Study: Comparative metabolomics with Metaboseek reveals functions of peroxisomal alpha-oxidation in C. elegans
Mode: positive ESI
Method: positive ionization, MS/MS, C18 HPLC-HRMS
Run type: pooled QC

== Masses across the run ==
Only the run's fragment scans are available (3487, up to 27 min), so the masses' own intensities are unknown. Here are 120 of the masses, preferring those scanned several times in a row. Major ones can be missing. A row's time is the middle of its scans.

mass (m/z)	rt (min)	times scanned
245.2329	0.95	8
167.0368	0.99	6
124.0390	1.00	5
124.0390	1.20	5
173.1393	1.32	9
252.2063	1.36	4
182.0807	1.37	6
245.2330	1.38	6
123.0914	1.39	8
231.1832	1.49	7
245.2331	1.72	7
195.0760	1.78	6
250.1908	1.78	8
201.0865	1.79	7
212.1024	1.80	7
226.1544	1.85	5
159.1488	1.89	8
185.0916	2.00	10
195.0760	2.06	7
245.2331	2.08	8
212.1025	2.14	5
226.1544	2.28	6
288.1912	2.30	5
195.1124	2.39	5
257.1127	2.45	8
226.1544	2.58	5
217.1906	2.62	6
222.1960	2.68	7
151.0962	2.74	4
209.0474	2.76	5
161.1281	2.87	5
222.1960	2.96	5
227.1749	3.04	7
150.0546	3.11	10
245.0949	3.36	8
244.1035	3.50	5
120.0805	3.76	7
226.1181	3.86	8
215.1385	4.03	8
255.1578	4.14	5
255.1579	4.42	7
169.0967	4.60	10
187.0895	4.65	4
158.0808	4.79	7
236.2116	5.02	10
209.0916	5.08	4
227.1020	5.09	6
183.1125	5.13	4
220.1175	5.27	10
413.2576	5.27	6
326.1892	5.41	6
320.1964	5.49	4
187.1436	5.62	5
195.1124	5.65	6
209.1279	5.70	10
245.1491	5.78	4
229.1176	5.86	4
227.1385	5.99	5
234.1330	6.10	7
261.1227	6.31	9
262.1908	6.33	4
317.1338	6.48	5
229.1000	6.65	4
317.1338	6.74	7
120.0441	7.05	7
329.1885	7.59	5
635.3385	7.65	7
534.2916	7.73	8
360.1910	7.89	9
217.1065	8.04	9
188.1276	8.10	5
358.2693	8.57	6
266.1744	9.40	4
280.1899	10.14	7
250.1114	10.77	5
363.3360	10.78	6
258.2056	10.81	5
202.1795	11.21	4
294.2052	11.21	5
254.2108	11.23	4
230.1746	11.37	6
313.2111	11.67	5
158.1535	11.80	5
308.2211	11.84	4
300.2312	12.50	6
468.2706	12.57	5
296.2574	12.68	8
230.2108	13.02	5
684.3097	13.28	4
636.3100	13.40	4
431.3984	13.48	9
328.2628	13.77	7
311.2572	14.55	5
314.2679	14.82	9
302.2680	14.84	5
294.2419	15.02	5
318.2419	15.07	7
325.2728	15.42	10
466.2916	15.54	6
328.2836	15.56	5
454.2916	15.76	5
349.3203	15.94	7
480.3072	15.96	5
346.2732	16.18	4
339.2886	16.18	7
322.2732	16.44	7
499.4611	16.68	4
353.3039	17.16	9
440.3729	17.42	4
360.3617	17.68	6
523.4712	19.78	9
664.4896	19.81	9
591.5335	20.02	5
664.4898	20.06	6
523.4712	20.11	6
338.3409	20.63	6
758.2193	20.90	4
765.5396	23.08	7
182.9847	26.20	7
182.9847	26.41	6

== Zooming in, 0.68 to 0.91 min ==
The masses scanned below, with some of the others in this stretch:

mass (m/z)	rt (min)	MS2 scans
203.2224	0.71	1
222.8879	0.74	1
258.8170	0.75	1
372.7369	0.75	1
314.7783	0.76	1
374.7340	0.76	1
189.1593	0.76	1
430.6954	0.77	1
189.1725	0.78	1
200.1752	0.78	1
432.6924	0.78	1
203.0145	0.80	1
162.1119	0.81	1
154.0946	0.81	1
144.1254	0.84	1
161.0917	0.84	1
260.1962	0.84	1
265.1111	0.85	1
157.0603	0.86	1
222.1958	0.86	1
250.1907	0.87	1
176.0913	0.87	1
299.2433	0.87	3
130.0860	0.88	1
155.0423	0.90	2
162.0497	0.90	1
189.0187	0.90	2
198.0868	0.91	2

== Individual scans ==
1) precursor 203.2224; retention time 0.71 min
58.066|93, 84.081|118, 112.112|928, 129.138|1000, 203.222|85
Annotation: Peaks explained: 129.138 C7H17N2+, 84.081 C5H10N+, 58.066 C3H8N+. C10H27N4+; most likely C10H26N4 as [M+H]+. No structure assigned. Estimated probability 1.00.

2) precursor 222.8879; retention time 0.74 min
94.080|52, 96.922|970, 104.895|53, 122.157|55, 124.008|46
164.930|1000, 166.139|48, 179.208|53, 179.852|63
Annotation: Reads as inorganic or metal-containing ion. Estimated probability 0.65.

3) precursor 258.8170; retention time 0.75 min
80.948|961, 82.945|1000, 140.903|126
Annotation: Reads as inorganic or metal-containing ion. Estimated probability 0.80.

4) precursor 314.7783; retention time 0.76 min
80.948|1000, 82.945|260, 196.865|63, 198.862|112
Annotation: Reads as inorganic or metal-containing ion. Estimated probability 0.80.

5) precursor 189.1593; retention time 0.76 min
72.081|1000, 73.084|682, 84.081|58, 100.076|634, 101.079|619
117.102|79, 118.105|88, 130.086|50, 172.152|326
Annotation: Peaks explained: 117.102 C5H13N2O+, 100.076 C5H10NO+, 72.081 C4H10N+. Composition C9H21N2O2+; not identified further. Estimated probability 0.91.

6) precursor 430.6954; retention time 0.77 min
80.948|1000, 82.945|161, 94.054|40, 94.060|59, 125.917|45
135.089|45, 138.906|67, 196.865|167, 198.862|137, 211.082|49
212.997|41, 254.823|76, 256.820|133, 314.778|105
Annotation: Reads as inorganic or metal-containing ion. Estimated probability 0.80.

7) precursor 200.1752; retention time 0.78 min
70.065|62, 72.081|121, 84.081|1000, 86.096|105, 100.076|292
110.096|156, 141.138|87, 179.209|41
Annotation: Fragment formulas: 100.076 C5H10NO+, 84.081 C5H10N+. Composition C10H22N3O+; not identified further. Estimated probability 0.91.

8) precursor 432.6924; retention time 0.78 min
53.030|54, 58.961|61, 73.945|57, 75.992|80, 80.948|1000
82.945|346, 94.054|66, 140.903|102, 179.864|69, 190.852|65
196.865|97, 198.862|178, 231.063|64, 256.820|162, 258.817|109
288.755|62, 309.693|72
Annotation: Reads as inorganic or metal-containing ion. Estimated probability 0.80.

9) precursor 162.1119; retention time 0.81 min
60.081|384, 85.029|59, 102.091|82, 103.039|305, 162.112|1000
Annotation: Assigned ions: 103.039 C4H7O3+, 60.081 C3H10N+. Composition C7H16NO3+; not identified further. Estimated probability 1.00.

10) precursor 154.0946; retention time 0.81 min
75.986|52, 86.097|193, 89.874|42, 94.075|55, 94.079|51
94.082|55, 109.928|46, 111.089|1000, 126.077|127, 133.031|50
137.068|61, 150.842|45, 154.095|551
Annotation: Precursor loses HNCO to 111.089. Peaks explained: 137.068 C5H10N2NaO+, 111.089 C4H12N2Na+, 86.097 C5H12N+. Best ion formula, uncertain: C5H13N3NaO+. Estimated probability 0.61.
Ranked candidates for C5H13N3O [M+Na]+:
  0.08 N-carbamoylputrescine, NCCCCNC(N)=O
  0.07 3-(methylamino)propylurea, CNCCCNC(N)=O (in silico)
  0.85 none of these

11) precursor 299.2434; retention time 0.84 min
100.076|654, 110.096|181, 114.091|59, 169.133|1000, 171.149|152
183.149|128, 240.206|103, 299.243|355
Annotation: Ranked ion formulas (unconfirmed): C15H31N4O2+ 0.80. Top candidate: [M+H]+ of C15H30N4O2. Assuming C15H31N4O2+: assigned product ions: 169.133 C9H17N2O+, 100.076 C5H10NO+. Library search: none.

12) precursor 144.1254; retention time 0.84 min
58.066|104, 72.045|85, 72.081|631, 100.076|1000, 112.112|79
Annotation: Low-mass fragments fit 112.112 C7H14N+, 100.076 C5H10NO+, 72.081 C4H10N+, 72.045 C3H6NO+. No formula scored well. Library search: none.

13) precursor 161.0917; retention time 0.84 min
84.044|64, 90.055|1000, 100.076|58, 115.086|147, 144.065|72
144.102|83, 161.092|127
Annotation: Precursor loses CH2O2 to 115.086. Fragments: 144.065 C6H10NO3+, 115.086 C5H11N2O+, 100.076 C5H10NO+, 90.055 C3H8NO2+, 84.044 C4H6NO+. [M+H]+ of C6H12N2O3; probably alanyl-L-alanine, CC(N)C(=O)NC(C)C(=O)O or a near isomer. Estimated probability 0.72. Likely class: Carboxylic acids and derivatives.

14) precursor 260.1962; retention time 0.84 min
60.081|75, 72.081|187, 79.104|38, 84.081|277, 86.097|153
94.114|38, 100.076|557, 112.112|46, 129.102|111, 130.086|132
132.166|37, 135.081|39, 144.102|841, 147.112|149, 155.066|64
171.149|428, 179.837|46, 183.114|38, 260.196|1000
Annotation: Assigned ions: 171.149 C9H19N2O+, 144.102 C7H14NO2+, 100.076 C5H10NO+. C12H26N3O3+; most likely C12H25N3O3 as [M+H]+. No structure assigned. Estimated probability 0.94.
Ranked candidates for C12H25N3O3 [M+H]+:
  0.22 CC(=O)NCCCNCCCCNCCC(=O)O (in silico)
  0.78 none of these

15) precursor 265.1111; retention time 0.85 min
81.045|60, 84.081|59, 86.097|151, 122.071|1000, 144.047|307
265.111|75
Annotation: Composition C12H17N4OS+; not identified further. Estimated probability 1.00.

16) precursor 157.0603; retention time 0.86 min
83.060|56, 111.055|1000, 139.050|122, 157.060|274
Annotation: Precursor loses H2O to 139.050, CH2O2 to 111.055. Assigned product ions: 139.050 C6H7N2O2+, 111.055 C5H7N2O+. [M+H]+ of C6H8N2O3, probably O=C(O)C(O)Cc1c[nH]cn1. Estimated probability 0.76.
Ranked candidates for C6H8N2O3 [M+H]+:
  0.76 O=C(O)C(O)Cc1c[nH]cn1
  0.24 none of these

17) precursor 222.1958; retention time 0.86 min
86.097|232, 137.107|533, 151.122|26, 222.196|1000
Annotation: Assigned ions: 151.122 C9H15N2+, 137.107 C8H13N2+, 86.097 C5H12N+. Composition C13H24N3+; not identified further. Estimated probability 0.95.

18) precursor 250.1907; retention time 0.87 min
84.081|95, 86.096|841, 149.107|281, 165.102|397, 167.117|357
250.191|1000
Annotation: Peaks explained: 167.117 C9H15N2O+, 165.102 C9H13N2O+, 149.107 C9H13N2+, 86.096 C5H12N+. C14H24N3O+; most likely C14H23N3O as [M+H]+. No structure assigned. Estimated probability 0.85.

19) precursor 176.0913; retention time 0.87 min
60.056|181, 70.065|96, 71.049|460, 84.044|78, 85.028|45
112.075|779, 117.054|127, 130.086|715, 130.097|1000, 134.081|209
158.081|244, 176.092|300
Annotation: Precursor loses H2O to 158.081, C2H2O to 134.081, CH2O2 to 130.086, CH2O2 + H2O to 112.075. Fragments: 130.086 C6H12NO2+, 112.075 C6H10NO+, 71.049 C4H7O+. C7H14NO4+; most likely C7H13NO4 as [M+H]+. No structure assigned. Estimated probability 0.96.
Ranked candidates for C7H13NO4 [M+H]+:
  0.19 2-aminoheptanedioic acid, NC(CCCCC(=O)O)C(=O)O
  0.03 2-(ethylamino)pentanedioic acid, CCNC(CCC(=O)O)C(=O)O
  0.78 none of these

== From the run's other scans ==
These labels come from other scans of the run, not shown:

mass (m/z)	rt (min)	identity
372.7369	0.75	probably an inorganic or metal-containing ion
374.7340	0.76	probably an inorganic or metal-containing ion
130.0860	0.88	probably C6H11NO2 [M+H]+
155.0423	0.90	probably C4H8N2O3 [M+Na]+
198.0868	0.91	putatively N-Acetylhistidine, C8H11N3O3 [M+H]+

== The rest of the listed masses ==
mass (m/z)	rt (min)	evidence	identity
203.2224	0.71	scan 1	probably C10H26N4 [M+H]+
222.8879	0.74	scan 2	probably an inorganic or metal-containing ion
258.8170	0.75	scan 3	probably an inorganic or metal-containing ion
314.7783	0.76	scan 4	probably an inorganic or metal-containing ion
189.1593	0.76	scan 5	C9H21N2O2+
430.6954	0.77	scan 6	probably an inorganic or metal-containing ion
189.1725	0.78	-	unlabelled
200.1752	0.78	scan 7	C10H22N3O+
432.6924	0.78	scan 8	probably an inorganic or metal-containing ion
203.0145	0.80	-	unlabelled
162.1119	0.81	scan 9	C7H16NO3+
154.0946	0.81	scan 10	tentatively C5H13N3NaO+
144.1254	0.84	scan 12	unlabelled
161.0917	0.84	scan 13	likely alanyl-L-alanine or an isomer, C6H12N2O3 [M+H]+
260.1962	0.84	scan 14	probably C12H25N3O3 [M+H]+
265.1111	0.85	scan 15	C12H17N4OS+
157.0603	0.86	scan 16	likely O=C(O)C(O)Cc1c[nH]cn1, C6H8N2O3 [M+H]+
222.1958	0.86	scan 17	C13H24N3+
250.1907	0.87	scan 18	probably C14H23N3O [M+H]+
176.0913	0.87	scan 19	probably C7H13NO4 [M+H]+
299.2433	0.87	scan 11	unlabelled
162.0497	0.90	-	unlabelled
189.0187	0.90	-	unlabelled